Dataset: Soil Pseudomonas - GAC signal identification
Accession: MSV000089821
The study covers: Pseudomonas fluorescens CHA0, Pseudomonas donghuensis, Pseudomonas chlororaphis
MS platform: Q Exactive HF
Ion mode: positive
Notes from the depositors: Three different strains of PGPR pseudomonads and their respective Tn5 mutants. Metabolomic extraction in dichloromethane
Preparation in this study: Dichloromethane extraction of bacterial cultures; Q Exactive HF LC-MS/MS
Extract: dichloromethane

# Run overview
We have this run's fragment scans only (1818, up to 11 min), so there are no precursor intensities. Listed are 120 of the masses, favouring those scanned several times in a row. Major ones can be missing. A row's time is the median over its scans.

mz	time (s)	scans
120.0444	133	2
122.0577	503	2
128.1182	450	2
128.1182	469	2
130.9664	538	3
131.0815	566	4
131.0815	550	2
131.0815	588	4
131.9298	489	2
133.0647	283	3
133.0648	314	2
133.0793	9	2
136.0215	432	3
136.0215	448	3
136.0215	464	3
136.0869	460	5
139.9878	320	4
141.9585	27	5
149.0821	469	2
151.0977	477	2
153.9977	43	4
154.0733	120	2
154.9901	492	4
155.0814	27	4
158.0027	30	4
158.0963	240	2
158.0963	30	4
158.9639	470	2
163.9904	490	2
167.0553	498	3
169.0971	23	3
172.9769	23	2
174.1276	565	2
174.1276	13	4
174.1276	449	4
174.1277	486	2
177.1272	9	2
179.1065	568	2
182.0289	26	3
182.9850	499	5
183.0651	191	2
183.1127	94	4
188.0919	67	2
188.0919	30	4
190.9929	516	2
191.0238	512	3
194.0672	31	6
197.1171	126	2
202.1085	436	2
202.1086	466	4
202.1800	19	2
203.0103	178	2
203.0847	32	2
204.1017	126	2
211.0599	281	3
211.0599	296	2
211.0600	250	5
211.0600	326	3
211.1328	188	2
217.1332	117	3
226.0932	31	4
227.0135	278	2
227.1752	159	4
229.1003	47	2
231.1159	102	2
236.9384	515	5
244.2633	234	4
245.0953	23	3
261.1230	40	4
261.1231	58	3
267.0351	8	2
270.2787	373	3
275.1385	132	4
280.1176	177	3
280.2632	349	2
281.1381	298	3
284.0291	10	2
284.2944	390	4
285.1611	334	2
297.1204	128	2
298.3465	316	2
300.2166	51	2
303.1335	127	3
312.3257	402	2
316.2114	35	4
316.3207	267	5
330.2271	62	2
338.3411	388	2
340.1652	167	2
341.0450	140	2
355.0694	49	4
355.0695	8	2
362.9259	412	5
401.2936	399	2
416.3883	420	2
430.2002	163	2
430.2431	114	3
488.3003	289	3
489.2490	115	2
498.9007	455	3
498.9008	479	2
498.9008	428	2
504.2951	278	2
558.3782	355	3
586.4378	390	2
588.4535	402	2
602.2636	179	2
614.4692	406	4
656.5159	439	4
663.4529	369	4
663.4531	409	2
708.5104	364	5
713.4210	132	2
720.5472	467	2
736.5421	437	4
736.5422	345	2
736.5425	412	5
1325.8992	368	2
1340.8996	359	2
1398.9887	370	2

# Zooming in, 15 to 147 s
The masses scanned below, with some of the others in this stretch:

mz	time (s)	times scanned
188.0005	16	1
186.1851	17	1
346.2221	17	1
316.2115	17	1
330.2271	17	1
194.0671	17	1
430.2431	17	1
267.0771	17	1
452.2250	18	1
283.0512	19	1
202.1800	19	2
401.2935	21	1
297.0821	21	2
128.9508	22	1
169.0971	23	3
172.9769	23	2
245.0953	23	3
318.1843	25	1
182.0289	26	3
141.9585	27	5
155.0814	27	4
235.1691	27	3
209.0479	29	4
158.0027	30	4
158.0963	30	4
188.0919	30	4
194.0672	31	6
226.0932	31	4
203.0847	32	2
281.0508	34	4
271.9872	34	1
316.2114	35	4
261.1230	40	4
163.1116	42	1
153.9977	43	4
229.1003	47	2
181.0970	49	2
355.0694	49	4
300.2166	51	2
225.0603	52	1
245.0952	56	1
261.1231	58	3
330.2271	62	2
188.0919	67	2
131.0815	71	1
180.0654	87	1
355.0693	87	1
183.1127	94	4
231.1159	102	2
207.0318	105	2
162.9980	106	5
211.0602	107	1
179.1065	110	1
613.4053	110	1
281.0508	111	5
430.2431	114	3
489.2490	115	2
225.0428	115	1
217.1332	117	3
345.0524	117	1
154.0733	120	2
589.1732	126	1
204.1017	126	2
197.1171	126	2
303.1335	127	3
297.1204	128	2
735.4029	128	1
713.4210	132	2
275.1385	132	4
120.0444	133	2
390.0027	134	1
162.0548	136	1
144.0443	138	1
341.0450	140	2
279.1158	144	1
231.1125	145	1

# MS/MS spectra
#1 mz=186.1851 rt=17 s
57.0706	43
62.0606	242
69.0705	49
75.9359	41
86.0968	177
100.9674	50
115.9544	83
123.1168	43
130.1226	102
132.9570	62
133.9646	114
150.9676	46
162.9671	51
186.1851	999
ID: C11H24NO+; most likely C11H23NO as [M+H]+. No structure assigned. (p = 0.82).
Peak formulas, by exact mass: 57.0706: C4H9+ | 62.0606: C2H8NO+ | 69.0705: C5H9+ | 86.0968: C5H12N+ | 123.1168: C9H15+ | 130.1226: C7H16NO+ | 186.1851: precursor

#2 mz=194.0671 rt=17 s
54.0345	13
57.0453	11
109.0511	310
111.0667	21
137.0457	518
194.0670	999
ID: [M+H]+ of C7H7N5O2; best candidate, uncertain: Toxoflavin, Cn1ncnc2c(=O)n(C)c(=O)nc1-2. (p = 0.55). Class: Diazines.
Peak formulas, by exact mass: 109.0511: C4H5N4+ | 111.0667: C4H7N4+ | 137.0457: C5H5N4O+ | 194.0670: precursor
Possible structures for C7H7N5O2 [M+H]+ (probability): 0.55 Toxoflavin, Cn1ncnc2c(=O)n(C)c(=O)nc1-2 | 0.14 Fervenulin, Cn1c(=O)c2ncnnc2n(C)c1=O | 0.06 3,6-dimethyl-4aH-pyrimido[5,4-e][1,2,4]triazine-5,7-dione, CC1=NC2C(=O)N(C)C(=O)N=C2N=N1 | 0.03 CN1C(=O)C(=N)C(=NC#N)N(C)C1=O | 0.22 other

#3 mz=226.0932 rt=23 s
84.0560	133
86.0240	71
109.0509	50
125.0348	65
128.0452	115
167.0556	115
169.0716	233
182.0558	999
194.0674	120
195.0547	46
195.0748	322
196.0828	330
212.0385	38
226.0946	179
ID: C8H12N5O3+; most likely C8H11N5O3 as [M+H]+. No structure assigned. (p = 0.90).
Peak formulas, by exact mass: 84.0560: C3H6N3+ | 86.0240: C3H4NO2+ | 109.0509: C4H5N4+ | 125.0348: C5H5N2O2+ | 128.0452: C4H6N3O2+ | 167.0556: C6H7N4O2+ | 169.0716: C6H9N4O2+ | 182.0558: C7H8N3O3+ | 194.0674: C7H8N5O2+ | 195.0748: C7H9N5O2+• | 196.0828: C7H10N5O2+ | 226.0946: precursor

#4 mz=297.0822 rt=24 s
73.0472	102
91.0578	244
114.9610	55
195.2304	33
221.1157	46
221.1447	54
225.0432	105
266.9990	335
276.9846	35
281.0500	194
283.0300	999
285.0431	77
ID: Reads as iron adduct ion (FeC10H25O4S+). (p = 0.68)

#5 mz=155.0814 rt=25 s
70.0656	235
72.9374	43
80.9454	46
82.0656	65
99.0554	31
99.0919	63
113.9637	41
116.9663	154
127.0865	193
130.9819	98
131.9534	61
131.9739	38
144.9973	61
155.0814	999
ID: C7H11N2O2+; most likely C7H10N2O2 as [M+H]+. No structure assigned. (p = 0.88). Class: Carboxylic acids and derivatives.
Peak formulas, by exact mass: 70.0656: C4H8N+ | 82.0656: C5H8N+ | 99.0554: C4H7N2O+ | 99.0919: C5H11N2+ | 127.0865: C6H11N2O+ | 155.0814: precursor
Possible structures for C7H10N2O2 [M+H]+ (probability): 0.19 Cyclo-prolylglycine, O=C1NCC(=O)N2CCCC12 | 0.05 3-prop-1-en-2-ylpiperazine-2,6-dione, C=C(C)C1NCC(=O)NC1=O | 0.04 3-prop-2-enylpiperazine-2,5-dione, C=CCC1NC(=O)CNC1=O | 0.72 other

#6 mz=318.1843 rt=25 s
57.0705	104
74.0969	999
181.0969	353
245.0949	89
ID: Ranked ion formulas (unconfirmed): C14H28N3O3S+, score 0.75. Top candidate: [M+H]+ of C14H27N3O3S. If C14H28N3O3S+: peaks explained: 245.0949 C10H17N2O3S+, 181.0969 C9H13N2O2+, 74.0969 C4H12N+, 57.0705 C4H9+.

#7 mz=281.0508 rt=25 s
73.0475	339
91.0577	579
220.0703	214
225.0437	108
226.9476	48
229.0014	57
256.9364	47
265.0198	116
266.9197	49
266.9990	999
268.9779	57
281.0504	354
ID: Reads as siloxane background ion. (p = 0.95)

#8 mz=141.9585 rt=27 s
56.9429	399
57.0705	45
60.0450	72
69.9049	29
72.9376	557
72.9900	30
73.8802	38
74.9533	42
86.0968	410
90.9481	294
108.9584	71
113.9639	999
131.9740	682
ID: Reads as inorganic or metal-containing ion. (p = 0.80)

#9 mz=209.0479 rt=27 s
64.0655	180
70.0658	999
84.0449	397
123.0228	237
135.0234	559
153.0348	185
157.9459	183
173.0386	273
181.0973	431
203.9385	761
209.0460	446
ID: Reads as inorganic or metal-containing ion. A better scan would help confirm this. (p = 0.78)

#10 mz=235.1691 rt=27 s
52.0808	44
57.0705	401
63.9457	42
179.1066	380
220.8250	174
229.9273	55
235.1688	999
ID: [M+H]+ of C15H22O2; best candidate, uncertain: 3,5-Ditert-butyl-4-hydroxybenzaldehyde, CC(C)(C)c1cc(C=O)cc(C(C)(C)C)c1O. (p = 0.52).
Peak formulas, by exact mass: 57.0705: C4H9+ | 179.1066: C11H15O2+ | 235.1688: precursor
Possible structures for C15H22O2 [M+H]+ (probability): 0.52 3,5-Ditert-butyl-4-hydroxybenzaldehyde, CC(C)(C)c1cc(C=O)cc(C(C)(C)C)c1O | 0.04 3,5-Di-tert-butylsalicylaldehyde, CC(C)(C)c1cc(C=O)c(O)c(C(C)(C)C)c1 | 0.44 other

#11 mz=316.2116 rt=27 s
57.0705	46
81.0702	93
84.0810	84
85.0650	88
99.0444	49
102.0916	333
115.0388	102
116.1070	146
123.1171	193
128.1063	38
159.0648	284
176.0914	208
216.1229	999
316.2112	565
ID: [M+H]+ of C16H29NO5; best candidate, uncertain: COC(=O)CCC(=O)OCCN1C(C)(C)CC(O)CC1(C)C. (p = 0.64).
Peak formulas, by exact mass: 57.0705: C4H9+ | 81.0702: C6H9+ | 84.0810: C5H10N+ | 85.0650: C5H9O+ | 99.0444: C5H7O2+ | 102.0916: C5H12NO+ | 115.0388: C5H7O3+ | 116.1070: C6H14NO+ | 123.1171: C9H15+ | 159.0648: C7H11O4+ | 176.0914: C7H14NO4+ | 216.1229: C10H18NO4+ | 316.2112: precursor
Possible structures for C16H29NO5 [M+H]+ (probability): 0.64 COC(=O)CCC(=O)OCCN1C(C)(C)CC(O)CC1(C)C | 0.06 C=C(CC(=O)OC)OOCCN1C(C)(C)CC(O)CC1(C)C | 0.03 COC(=O)CCC(=O)OCCN1C(C)(C)CCC(O)C1(C)C | 0.27 other

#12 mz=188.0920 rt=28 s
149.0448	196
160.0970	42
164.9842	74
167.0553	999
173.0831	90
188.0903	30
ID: Reads as siloxane background ion. (p = 0.95)

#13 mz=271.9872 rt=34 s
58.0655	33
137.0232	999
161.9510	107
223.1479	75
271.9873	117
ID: Likely Pyoluteorin, O=C(c1cc(Cl)c(Cl)[nH]1)c1c(O)cccc1O or a close isomer (C11H7Cl2NO3, [M+H]+). (p = 0.83).
Peak formulas, by exact mass: 137.0232: C7H5O3+ | 161.9510: C5H2Cl2NO+ | 271.9873: precursor
Possible structures for C11H7Cl2NO3 [M+H]+ (probability): 0.49 Pyoluteorin, O=C(c1cc(Cl)c(Cl)[nH]1)c1c(O)cccc1O | 0.04 O=C(c1cc(Cl)c(Cl)[nH]1)c1ccc(O)cc1O | 0.47 other

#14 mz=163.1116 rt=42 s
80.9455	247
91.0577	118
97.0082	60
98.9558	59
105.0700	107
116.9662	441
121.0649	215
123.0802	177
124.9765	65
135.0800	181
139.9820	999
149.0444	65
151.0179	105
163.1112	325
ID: Ion formula probably C11H15O+. The call may need more than this one scan. Much of the strong signal is not assigned to this ion.

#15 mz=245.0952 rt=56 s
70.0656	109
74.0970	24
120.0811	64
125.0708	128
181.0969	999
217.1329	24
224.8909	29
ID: Tentatively Cyclo(L-Pro-OMet), C[S+]([O-])CCC1NC(=O)C2CCCN2C1=O or a related isomer (C10H16N2O3S, [M+H]+). (p = 0.59).
Peak formulas, by exact mass: 70.0656: C4H8N+ | 120.0811: C8H10N+ | 125.0708: C6H9N2O+ | 181.0969: C9H13N2O2+

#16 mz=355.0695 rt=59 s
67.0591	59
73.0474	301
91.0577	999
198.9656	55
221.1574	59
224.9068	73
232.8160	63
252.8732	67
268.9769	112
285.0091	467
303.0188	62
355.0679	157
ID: Reads as siloxane background ion. (p = 0.95)

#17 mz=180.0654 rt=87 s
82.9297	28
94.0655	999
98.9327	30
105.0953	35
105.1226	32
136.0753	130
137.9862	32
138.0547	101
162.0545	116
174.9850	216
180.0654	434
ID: Likely 4-Acetamidobenzoic acid, CC(=O)Nc1ccc(C(=O)O)cc1 (C9H9NO3, [M+H]+). (p = 0.74). Class: Benzene and substituted derivatives.
Peak formulas, by exact mass: 94.0655: C6H8N+ | 136.0753: C8H10NO+ | 138.0547: C7H8NO2+ | 162.0545: C9H8NO2+ | 180.0654: precursor
Possible structures for C9H9NO3 [M+H]+ (probability): 0.74 4-Acetamidobenzoic acid, CC(=O)Nc1ccc(C(=O)O)cc1 | 0.26 other

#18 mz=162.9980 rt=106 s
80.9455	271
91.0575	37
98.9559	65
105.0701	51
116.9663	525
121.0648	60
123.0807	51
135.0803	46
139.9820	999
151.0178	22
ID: Reads as inorganic or metal-containing ion. (p = 0.80)

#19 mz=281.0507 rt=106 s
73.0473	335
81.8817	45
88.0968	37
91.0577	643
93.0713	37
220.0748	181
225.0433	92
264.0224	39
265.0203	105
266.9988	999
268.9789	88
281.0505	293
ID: Reads as siloxane background ion. (p = 0.95)

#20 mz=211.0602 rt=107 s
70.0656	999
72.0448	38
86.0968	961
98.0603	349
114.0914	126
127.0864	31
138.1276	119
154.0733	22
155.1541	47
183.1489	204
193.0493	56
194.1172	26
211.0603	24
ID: No confident match or formula.

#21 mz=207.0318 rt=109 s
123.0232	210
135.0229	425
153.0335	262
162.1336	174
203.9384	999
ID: Reads as inorganic or metal-containing ion. A better scan would help confirm this. (p = 0.78)

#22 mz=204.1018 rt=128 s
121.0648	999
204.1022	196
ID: Composition C12H14NO2+; not identified further. A better scan would help confirm this. (p = 0.97).
Peak formulas, by exact mass: 121.0648: C8H9O+ | 204.1022: precursor

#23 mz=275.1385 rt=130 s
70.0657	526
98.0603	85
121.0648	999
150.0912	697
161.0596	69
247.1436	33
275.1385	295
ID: Likely COc1ccc(CC2NC(=O)C3CCCN3C2=O)cc1 or a close isomer (C15H18N2O3, [M+H]+). (p = 0.79).
Peak formulas, by exact mass: 70.0657: C4H8N+ | 98.0603: C5H8NO+ | 121.0648: C8H9O+ | 150.0912: C9H12NO+ | 161.0596: C10H9O2+ | 275.1385: precursor

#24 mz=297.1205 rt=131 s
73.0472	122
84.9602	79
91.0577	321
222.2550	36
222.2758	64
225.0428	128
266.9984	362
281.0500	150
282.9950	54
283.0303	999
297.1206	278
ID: Elutes with scan 23, and the two masses fit one molecule, C15H18N2O3, as [M+H]+ there and [M+Na]+ here. That would make the ion C15H18N2NaO3+.

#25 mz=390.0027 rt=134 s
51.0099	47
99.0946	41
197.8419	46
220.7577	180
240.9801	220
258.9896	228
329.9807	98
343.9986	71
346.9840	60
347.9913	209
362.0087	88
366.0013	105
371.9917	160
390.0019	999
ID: Mass differences fit H2O to 371.9917, CO to 362.0087, CH2O2 to 343.9986.

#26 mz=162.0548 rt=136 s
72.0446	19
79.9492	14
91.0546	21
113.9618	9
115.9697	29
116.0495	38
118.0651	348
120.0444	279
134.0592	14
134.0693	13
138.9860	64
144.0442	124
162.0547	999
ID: Composition C9H8NO2+; not identified further. (p = 1.00).
Peak formulas, by exact mass: 91.0546: C7H7+ | 116.0495: C8H6N+ | 118.0651: C8H8N+ | 120.0444: C7H6NO+ | 134.0592: C8H8NO+ | 144.0442: C9H6NO+ | 162.0547: precursor

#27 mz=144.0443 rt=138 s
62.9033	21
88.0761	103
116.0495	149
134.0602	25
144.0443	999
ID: C9H6NO+; most likely C9H5NO as [M+H]+. No structure assigned. (p = 0.90).
Peak formulas, by exact mass: 116.0495: C8H6N+ | 144.0443: precursor

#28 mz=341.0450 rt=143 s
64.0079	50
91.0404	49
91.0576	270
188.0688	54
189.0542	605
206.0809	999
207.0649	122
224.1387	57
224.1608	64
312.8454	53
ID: Ranked ion formulas (unconfirmed): C15H15Cl2N2O3+, score 0.16.

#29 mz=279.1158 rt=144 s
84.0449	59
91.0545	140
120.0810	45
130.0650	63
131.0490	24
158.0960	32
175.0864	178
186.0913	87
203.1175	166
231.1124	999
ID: C14H19N2O2S+; most likely C14H18N2O2S as [M+H]+. No structure assigned. (p = 1.00).
Peak formulas, by exact mass: 84.0449: C4H6NO+ | 91.0545: C7H7+ | 120.0810: C8H10N+ | 130.0650: C9H8N+ | 175.0864: C10H11N2O+ | 186.0913: C12H12NO+ | 203.1175: C12H15N2O+ | 231.1124: C13H15N2O2+
Possible structures for C14H18N2O2S [M+H]+ (probability): 0.21 3-benzyl-6-(2-methylsulfanylethyl)piperazine-2,5-dione, CSCCC1NC(=O)C(Cc2ccccc2)NC1=O (in silico) | 0.79 other

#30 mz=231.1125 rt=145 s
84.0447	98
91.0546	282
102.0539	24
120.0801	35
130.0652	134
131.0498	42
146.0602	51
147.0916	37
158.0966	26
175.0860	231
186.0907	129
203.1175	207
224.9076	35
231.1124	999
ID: Composition C13H15N2O2+; not identified further. (p = 0.99).
Peak formulas, by exact mass: 84.0447: C4H6NO+ | 91.0546: C7H7+ | 120.0801: C8H10N+ | 130.0652: C9H8N+ | 131.0498: C9H7O+ | 146.0602: C9H8NO+ | 147.0916: C9H11N2+ | 158.0966: C11H12N+ | 175.0860: C10H11N2O+ | 186.0907: C12H12NO+ | 203.1175: C12H15N2O+ | 231.1124: precursor
Possible structures (probability): 0.12 3-benzyl-6-(2-hydroxyethyl)piperazine-2,5-dione, O=C1NC(Cc2ccccc2)C(=O)NC1CCO as [M+H-H2O]+ | 0.06 O=C1NC2CCC(=O)N2C1Cc1ccccc1 as [M+H]+ | 0.82 other

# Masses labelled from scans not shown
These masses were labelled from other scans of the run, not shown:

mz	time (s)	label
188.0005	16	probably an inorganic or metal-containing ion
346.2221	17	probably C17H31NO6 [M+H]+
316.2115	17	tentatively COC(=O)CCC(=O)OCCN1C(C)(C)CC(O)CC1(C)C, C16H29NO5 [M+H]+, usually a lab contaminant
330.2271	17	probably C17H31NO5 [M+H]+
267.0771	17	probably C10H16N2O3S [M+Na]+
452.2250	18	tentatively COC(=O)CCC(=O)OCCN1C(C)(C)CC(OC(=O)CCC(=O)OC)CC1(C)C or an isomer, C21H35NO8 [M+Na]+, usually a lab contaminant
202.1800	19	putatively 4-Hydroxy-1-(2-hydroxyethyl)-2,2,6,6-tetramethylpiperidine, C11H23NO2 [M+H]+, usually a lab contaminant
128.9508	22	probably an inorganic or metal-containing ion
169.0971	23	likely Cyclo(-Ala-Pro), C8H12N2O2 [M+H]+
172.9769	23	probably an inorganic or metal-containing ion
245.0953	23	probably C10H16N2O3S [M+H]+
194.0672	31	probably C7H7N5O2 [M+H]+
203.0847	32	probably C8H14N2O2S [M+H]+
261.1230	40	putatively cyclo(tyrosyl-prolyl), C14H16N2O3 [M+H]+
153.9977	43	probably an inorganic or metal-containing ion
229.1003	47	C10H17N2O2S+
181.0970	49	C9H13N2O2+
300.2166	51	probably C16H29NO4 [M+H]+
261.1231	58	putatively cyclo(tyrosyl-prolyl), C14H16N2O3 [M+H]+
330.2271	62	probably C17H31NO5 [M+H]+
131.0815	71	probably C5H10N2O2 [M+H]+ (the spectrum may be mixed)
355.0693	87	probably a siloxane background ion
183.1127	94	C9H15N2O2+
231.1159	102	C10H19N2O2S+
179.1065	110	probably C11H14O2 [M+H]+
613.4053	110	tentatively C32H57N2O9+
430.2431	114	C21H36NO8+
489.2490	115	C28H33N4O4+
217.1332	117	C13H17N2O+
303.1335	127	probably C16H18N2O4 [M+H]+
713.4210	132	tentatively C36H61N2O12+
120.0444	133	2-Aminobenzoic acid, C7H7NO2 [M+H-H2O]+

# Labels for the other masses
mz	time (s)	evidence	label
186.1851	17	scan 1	probably C11H23NO [M+H]+
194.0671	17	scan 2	tentatively Toxoflavin, C7H7N5O2 [M+H]+
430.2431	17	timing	probably [M+H]+ of the molecule that gives 452.2250 (C21H35NO8), usually a lab contaminant
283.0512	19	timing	probably [M+K]+ of the molecule that gives 245.0953 (C10H16N2O3S)
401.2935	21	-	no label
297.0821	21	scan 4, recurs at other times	probably an iron adduct ion (perhaps background, or a peak's tail)
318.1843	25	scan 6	no label
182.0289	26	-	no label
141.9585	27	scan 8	probably an inorganic or metal-containing ion
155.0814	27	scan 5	probably C7H10N2O2 [M+H]+
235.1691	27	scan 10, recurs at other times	tentatively 3,5-Ditert-butyl-4-hydroxybenzaldehyde, C15H22O2 [M+H]+, usually a lab contaminant (perhaps background, or a peak's tail)
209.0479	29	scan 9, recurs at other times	probably an inorganic or metal-containing ion (perhaps background, or a peak's tail)
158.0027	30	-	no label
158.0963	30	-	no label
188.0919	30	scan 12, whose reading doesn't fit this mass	no label
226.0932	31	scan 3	probably C8H11N5O3 [M+H]+
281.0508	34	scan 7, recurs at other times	probably a siloxane background ion (perhaps background, or a peak's tail)
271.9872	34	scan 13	likely Pyoluteorin or an isomer, C11H7Cl2NO3 [M+H]+
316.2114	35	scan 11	tentatively COC(=O)CCC(=O)OCCN1C(C)(C)CC(O)CC1(C)C, C16H29NO5 [M+H]+, usually a lab contaminant
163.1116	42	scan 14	tentatively C11H15O+ (the spectrum may be mixed)
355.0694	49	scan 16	probably a siloxane background ion
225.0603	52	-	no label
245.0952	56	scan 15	tentatively Cyclo(L-Pro-OMet) or an isomer, C10H16N2O3S [M+H]+
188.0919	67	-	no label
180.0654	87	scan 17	likely 4-Acetamidobenzoic acid, C9H9NO3 [M+H]+
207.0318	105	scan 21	probably an inorganic or metal-containing ion
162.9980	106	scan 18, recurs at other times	probably an inorganic or metal-containing ion (perhaps background, or a peak's tail)
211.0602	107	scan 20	no label
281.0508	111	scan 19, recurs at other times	probably a siloxane background ion (perhaps background, or a peak's tail)
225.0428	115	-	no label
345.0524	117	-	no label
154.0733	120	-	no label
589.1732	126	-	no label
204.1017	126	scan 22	probably C12H14NO2+
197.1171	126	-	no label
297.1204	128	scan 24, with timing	probably [M+Na]+ of the molecule that gives 275.1385 (likely COc1ccc(CC2NC(=O)C3CCCN3C2=O)cc1 or an isomer)
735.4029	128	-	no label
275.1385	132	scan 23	likely COc1ccc(CC2NC(=O)C3CCCN3C2=O)cc1 or an isomer, C15H18N2O3 [M+H]+
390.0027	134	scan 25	no label
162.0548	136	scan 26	C9H8NO2+
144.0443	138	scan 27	probably C9H5NO [M+H]+
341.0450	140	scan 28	no label
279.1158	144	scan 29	probably C14H18N2O2S [M+H]+
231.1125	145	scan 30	C13H15N2O2+

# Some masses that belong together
- At 18 s, 2 masses probably come from one molecule, tentatively COC(=O)CCC(=O)OCCN1C(C)(C)CC(OC(=O)CCC(=O)OC)CC1(C)C or an isomer (C21H35NO8), usually a lab contaminant: 452.2250 [M+Na]+ and 430.2431 [M+H]+.
- At 23 s, 2 masses probably come from one molecule, C10H16N2O3S: 245.0953 [M+H]+ and 283.0512 [M+K]+.
- At 132 s, 2 masses probably come from one molecule, likely COc1ccc(CC2NC(=O)C3CCCN3C2=O)cc1 or an isomer (C15H18N2O3): 275.1385 [M+H]+ and 297.1204 [M+Na]+.